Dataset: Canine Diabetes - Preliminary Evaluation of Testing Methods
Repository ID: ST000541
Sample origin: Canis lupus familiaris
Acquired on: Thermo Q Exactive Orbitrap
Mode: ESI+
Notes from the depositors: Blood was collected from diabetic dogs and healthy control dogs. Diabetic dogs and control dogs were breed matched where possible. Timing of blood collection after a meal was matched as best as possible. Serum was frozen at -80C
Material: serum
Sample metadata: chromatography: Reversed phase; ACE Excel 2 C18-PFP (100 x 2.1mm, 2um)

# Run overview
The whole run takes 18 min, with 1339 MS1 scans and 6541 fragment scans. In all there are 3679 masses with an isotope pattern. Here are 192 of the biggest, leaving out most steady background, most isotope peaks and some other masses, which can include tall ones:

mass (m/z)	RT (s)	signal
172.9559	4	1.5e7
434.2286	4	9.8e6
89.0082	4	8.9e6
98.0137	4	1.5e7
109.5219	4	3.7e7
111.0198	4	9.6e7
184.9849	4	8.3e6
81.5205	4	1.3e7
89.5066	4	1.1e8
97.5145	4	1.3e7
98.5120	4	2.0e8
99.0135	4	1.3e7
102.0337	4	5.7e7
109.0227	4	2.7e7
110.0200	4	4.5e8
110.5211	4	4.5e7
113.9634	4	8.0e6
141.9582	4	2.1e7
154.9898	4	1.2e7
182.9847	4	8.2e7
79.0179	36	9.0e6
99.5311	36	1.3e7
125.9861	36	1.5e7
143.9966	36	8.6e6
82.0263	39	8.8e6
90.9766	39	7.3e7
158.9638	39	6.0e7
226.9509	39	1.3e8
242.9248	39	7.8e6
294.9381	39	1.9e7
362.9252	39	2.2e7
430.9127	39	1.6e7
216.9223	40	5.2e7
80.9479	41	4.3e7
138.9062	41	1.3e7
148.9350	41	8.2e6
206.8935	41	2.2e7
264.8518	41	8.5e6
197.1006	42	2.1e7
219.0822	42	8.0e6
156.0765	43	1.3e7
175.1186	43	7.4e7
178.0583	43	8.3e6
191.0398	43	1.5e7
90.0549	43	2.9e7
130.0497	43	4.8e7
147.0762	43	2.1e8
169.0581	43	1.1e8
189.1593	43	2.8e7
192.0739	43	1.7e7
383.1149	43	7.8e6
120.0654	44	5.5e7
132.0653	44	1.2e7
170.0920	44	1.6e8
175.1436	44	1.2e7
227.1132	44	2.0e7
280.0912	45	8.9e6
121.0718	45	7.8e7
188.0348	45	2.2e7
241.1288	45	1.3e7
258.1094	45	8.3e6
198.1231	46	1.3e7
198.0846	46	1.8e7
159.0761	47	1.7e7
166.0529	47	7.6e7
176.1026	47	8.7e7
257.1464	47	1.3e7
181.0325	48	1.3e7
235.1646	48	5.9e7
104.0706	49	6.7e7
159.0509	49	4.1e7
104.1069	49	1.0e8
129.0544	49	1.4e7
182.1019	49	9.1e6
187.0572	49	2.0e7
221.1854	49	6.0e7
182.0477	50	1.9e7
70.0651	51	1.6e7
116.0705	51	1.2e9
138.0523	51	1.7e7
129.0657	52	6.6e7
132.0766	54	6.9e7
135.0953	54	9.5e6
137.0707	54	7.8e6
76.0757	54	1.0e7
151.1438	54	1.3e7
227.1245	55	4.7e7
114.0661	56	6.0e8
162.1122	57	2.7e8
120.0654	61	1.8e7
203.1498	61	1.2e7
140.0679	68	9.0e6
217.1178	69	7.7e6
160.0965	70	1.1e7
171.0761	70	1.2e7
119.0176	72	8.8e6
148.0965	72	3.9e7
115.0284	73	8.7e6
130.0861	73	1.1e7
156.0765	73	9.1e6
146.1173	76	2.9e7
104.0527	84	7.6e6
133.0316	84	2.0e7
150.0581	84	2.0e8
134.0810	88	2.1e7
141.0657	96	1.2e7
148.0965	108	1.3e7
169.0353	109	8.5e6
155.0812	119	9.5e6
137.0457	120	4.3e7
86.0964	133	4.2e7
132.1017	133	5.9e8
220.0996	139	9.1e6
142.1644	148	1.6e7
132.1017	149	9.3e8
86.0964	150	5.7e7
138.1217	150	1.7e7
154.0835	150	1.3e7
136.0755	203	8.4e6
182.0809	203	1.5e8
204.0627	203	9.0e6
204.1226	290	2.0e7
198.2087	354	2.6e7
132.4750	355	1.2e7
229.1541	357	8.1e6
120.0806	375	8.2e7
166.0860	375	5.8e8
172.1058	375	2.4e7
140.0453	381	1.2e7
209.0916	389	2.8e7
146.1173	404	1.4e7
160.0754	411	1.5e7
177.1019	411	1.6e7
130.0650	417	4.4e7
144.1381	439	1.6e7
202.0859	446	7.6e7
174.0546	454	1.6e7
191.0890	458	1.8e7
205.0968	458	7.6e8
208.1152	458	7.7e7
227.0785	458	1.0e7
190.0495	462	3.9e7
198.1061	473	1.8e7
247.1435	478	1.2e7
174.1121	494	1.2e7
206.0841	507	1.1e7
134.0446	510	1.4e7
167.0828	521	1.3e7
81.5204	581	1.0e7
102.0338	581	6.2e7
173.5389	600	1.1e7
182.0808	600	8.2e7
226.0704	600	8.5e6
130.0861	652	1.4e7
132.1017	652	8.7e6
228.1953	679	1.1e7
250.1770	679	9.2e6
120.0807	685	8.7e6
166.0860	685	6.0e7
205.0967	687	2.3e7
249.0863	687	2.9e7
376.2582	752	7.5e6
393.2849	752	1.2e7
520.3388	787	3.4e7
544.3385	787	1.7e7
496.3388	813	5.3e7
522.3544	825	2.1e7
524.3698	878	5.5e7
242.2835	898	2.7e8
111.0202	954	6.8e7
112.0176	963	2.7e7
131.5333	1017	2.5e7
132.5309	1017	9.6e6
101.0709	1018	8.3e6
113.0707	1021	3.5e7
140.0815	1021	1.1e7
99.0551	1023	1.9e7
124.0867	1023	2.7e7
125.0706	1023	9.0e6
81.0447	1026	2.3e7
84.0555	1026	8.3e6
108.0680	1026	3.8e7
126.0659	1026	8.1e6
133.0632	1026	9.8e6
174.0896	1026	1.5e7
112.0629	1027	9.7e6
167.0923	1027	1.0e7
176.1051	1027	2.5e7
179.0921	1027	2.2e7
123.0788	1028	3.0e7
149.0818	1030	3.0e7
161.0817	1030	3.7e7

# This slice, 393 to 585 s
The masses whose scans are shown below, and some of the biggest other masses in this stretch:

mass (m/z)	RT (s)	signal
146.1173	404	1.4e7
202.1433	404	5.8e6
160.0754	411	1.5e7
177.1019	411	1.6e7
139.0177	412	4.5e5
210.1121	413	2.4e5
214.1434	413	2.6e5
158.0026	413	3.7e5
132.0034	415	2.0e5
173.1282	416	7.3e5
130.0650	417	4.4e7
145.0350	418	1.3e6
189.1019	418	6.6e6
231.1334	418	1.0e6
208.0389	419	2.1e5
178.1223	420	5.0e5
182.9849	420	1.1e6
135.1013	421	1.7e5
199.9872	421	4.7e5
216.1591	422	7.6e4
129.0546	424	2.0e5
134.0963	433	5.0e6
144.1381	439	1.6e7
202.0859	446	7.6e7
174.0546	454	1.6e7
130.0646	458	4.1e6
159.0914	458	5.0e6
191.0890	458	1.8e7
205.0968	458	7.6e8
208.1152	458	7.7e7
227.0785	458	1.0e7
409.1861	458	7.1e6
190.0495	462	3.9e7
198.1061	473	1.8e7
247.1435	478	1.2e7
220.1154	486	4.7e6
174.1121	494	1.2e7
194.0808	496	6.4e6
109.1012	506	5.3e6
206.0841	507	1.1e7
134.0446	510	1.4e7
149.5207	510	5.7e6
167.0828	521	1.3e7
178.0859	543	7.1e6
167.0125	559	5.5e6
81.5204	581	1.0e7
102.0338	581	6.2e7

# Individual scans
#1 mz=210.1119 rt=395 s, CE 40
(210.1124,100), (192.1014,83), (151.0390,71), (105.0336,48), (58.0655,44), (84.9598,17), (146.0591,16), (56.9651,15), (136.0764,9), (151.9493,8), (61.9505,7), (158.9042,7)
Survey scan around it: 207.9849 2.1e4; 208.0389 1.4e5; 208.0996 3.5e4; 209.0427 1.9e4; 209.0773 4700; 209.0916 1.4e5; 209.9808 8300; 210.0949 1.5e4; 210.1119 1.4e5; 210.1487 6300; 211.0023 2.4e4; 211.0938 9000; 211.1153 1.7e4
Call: The ion is C11H16NO3+.
Peak formulas, by exact mass:
  210.1124: C11H16NO3+ (precursor)
  192.1014: C11H14NO2+
  151.0390: C8H7O3+
  146.0591: C9H8NO+
  136.0764: C8H10NO+
  105.0336: C7H5O+
  58.0655: C3H8N+

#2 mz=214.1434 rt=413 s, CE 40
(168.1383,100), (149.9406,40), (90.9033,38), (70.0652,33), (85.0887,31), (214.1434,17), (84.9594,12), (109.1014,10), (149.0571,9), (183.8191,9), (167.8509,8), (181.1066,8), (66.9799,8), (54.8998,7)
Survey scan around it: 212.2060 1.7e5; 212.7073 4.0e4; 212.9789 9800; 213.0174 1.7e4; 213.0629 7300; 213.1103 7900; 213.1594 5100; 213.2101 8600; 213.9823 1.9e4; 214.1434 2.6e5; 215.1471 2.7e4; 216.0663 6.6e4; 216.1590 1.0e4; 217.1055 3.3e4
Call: The ion is C11H20NO3+.
Peak formulas, by exact mass:
  214.1434: C11H20NO3+ (precursor)
  168.1383: C10H18NO+
  109.1014: C8H13+
  70.0652: C4H8N+

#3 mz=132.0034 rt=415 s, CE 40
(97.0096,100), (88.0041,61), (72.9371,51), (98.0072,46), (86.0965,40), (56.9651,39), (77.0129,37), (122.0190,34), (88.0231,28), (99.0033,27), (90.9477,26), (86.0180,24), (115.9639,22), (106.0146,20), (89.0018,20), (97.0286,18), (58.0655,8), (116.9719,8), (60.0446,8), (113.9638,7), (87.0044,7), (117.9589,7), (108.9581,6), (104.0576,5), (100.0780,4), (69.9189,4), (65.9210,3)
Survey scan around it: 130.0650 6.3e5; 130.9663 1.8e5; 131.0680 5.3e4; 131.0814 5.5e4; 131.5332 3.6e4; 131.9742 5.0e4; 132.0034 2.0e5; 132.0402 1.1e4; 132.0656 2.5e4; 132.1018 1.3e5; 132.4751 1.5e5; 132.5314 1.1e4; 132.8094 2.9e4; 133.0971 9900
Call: Unknown. The spectrum may be mixed.

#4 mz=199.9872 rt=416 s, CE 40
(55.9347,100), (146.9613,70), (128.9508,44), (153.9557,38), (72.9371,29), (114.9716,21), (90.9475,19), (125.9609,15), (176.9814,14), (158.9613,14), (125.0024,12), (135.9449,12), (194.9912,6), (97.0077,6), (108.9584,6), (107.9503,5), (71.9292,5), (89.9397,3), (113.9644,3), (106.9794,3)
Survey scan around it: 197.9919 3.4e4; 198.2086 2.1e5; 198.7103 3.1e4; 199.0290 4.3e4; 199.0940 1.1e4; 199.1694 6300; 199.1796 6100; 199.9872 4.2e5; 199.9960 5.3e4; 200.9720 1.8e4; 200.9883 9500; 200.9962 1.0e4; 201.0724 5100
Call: Reads as inorganic or metal-containing ion.

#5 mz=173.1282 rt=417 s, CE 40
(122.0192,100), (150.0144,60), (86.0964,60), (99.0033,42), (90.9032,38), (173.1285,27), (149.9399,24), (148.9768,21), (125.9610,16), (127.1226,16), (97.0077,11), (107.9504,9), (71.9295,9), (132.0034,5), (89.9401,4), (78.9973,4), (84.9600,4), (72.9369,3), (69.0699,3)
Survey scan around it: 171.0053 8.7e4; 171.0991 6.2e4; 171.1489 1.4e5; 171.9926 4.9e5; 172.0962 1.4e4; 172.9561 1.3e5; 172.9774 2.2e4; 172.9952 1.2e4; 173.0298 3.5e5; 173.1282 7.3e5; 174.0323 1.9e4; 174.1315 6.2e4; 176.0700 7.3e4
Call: Ion C8H17N2O2+, likely [M+H]+ of C8H16N2O2; structure open. Some main peaks are unassigned, so the spectrum may be mixed.

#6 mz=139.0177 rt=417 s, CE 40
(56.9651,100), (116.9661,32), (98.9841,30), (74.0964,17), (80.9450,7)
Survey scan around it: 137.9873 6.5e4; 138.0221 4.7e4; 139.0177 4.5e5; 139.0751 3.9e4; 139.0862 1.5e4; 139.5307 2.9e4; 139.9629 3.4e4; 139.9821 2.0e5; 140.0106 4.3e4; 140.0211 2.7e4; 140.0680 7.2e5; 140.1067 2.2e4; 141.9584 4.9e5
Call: Reads as inorganic or metal-containing ion.

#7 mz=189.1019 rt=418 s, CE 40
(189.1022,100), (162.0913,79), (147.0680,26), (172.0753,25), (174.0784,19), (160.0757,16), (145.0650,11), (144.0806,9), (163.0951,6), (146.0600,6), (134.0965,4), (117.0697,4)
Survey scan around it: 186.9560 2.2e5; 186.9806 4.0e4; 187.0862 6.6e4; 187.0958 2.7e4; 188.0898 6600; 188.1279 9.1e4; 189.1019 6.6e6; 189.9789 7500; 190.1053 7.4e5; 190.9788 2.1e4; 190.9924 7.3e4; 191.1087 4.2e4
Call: The ion is C11H13N2O+.
Peak formulas, by exact mass:
  189.1022: C11H13N2O+ (precursor)
  174.0784: C10H10N2O+•
  172.0753: C11H10NO+
  162.0913: C10H12NO+
  160.0757: C10H10NO+
  147.0680: C9H9NO+•
  146.0600: C9H8NO+
  145.0650: C10H9O+
  144.0806: C10H10N+
  134.0965: C9H12N+
  117.0697: C9H9+

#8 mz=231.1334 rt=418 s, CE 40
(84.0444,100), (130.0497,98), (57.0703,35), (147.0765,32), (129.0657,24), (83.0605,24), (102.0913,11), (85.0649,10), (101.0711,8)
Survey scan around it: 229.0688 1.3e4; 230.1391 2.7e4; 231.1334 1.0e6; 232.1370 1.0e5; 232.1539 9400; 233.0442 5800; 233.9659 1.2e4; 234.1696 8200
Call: Ion C10H19N2O4+, likely [M+H]+ of C10H18N2O4; structure open.
Peak formulas, by exact mass:
  147.0765: C5H11N2O3+
  130.0497: C5H8NO3+
  129.0657: C5H9N2O2+
  102.0913: C5H12NO+
  101.0711: C4H9N2O+
  85.0649: C5H9O+
  84.0444: C4H6NO+
  83.0605: C4H7N2+
  57.0703: C4H9+
Chance of each structure for C10H18N2O4 [M+H]+:
  valerylglutamine, CCCCC(=O)NC(CCC(N)=O)C(=O)O: 0.21
  isovalerylglutamine, CC(C)CC(=O)NC(CCC(N)=O)C(=O)O: 0.06
  other: 0.73

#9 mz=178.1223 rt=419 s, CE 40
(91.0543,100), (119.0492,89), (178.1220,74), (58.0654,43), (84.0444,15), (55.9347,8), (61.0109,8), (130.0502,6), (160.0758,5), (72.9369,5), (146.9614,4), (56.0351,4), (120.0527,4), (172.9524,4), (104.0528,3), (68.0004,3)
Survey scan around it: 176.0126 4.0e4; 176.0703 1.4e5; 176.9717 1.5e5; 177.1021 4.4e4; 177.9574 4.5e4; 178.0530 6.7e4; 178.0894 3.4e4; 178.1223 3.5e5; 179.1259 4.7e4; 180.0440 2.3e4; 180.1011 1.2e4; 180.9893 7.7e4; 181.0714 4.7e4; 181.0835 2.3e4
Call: The ion is C11H16NO+.
Peak formulas, by exact mass:
  178.1220: C11H16NO+ (precursor)
  119.0492: C8H7O+
  91.0543: C7H7+
  84.0444: C4H6NO+
  58.0654: C3H8N+
Chance of each structure for C11H16NO [M]+:
  (3-formylphenyl)methyl-trimethylazanium, C[N+](C)(C)Cc1cccc(C=O)c1: 0.34
  (2-formylphenyl)methyl-trimethylazanium, C[N+](C)(C)Cc1ccccc1C=O: 0.27
  trimethyl(phenacyl)azanium, C[N+](C)(C)CC(=O)c1ccccc1: 0.16
  (4-formylphenyl)methyl-trimethylazanium, C[N+](C)(C)Cc1ccc(C=O)cc1: 0.04
  other: 0.19

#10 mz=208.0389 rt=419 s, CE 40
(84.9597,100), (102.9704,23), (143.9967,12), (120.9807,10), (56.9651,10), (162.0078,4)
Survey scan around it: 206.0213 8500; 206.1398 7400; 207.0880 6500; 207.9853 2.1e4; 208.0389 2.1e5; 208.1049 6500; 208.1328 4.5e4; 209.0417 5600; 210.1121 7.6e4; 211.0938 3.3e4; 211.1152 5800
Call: Reads as inorganic or metal-containing ion.

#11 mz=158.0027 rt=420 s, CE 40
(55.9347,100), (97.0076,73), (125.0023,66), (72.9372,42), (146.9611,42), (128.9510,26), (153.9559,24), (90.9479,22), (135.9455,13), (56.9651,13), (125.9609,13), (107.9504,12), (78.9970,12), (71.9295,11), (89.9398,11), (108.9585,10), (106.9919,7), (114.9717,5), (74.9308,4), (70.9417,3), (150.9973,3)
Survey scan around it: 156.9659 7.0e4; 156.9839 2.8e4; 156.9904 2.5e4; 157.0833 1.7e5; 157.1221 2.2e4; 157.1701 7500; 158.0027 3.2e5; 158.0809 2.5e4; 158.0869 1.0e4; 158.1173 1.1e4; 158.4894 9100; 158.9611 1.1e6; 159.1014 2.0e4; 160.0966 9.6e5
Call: Reads as inorganic or metal-containing ion. A better scan would help confirm this.

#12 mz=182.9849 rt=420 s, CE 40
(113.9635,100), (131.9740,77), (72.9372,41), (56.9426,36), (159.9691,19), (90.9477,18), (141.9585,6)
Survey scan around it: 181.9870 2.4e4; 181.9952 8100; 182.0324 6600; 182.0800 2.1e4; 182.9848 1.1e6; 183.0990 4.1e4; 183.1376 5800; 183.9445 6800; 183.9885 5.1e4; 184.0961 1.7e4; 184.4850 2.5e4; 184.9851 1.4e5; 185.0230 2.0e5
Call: Reads as inorganic or metal-containing ion.

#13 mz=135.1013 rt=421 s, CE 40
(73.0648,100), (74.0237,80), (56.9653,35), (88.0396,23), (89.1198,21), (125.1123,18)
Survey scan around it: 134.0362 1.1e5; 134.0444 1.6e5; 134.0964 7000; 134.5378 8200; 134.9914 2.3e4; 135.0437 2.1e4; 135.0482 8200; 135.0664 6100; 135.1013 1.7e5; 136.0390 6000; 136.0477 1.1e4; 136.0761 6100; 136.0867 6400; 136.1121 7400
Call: [M+H]+ of C6H14O3; best candidate, uncertain: 2-(2-Ethoxyethoxy)ethanol, CCOCCOCCO. Some main peaks are unassigned, so the spectrum may be mixed.

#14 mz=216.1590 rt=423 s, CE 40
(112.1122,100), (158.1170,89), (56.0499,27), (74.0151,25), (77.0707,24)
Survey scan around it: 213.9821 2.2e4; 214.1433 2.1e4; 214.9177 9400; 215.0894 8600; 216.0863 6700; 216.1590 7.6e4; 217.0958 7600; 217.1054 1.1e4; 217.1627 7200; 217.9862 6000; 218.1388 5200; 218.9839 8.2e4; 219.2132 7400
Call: The ion is C11H22NO3+.
Peak formulas, by exact mass:
  158.1170: C8H16NO2+
  112.1122: C7H14N+
  56.0499: C3H6N+
Chance of each structure for C11H21NO3 [M+H]+:
  2-(hexylamino)-4-oxopentanoic acid, CCCCCCNC(CC(C)=O)C(=O)O: 0.35
  other: 0.65

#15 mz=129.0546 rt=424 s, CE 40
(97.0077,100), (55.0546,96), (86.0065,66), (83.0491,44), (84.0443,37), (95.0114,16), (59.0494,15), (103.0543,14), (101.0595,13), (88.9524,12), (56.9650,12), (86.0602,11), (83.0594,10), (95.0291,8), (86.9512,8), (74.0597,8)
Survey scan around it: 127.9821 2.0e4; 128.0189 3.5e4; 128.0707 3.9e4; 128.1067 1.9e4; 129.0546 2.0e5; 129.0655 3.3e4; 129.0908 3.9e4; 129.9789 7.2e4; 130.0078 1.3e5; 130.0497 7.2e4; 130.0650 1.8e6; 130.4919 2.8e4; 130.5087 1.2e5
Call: The ion is C6H9O3+. Some main peaks are unassigned, so the spectrum may be mixed.

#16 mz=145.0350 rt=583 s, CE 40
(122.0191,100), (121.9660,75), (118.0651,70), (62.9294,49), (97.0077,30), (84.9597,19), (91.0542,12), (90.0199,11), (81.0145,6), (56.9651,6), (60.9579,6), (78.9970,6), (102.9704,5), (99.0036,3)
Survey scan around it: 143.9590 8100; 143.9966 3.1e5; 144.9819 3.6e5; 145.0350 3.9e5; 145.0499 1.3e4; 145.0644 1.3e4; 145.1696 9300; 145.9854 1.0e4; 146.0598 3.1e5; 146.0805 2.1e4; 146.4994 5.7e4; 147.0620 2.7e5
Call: Not annotated. The spectrum may be mixed.

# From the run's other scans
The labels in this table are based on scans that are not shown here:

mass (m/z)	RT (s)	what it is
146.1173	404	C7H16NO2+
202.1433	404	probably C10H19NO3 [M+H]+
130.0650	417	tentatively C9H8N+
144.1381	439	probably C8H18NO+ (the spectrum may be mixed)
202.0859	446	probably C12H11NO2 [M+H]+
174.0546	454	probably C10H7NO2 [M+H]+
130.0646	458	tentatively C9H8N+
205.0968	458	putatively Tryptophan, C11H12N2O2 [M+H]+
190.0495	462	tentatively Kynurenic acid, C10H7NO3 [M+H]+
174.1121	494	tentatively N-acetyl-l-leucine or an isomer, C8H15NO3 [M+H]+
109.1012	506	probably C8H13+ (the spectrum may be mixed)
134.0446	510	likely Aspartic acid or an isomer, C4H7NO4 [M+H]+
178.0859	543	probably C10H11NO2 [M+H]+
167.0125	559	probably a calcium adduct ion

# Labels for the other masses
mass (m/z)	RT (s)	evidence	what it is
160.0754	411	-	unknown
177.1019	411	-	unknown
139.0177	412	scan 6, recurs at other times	probably an inorganic or metal-containing ion (perhaps background, or a peak's tail)
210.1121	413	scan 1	C11H16NO3+
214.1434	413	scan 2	C11H20NO3+
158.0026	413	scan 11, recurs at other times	probably an inorganic or metal-containing ion (perhaps background, or a peak's tail)
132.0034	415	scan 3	unknown
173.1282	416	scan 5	probably C8H16N2O2 [M+H]+ (the spectrum may be mixed)
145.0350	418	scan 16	unknown
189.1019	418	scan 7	C11H13N2O+
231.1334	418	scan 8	probably C10H18N2O4 [M+H]+
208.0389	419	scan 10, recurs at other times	probably an inorganic or metal-containing ion (perhaps background, or a peak's tail)
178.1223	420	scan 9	C11H16NO+
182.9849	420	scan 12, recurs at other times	probably an inorganic or metal-containing ion (perhaps background, or a peak's tail)
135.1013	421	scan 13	tentatively 2-(2-Ethoxyethoxy)ethanol, C6H14O3 [M+H]+ (the spectrum may be mixed), usually a lab contaminant
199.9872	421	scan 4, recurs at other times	probably an inorganic or metal-containing ion (perhaps background, or a peak's tail)
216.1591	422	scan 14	C11H22NO3+
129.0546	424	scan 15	probably C6H9O3+ (the spectrum may be mixed)
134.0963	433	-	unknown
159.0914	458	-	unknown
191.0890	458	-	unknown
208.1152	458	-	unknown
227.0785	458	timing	probably [M+Na]+ of the molecule that gives 205.0968 (putatively Tryptophan)
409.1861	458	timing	probably [2M+H]+ of the molecule that gives 205.0968 (putatively Tryptophan)
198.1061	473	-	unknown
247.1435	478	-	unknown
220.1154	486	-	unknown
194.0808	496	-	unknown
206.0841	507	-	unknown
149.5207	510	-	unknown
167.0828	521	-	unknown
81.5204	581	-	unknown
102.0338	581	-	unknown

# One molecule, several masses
- At 458 s, 3 masses probably come from one molecule, putatively Tryptophan (C11H12N2O2): 205.0968 [M+H]+, 227.0785 [M+Na]+ and 409.1861 [2M+H]+.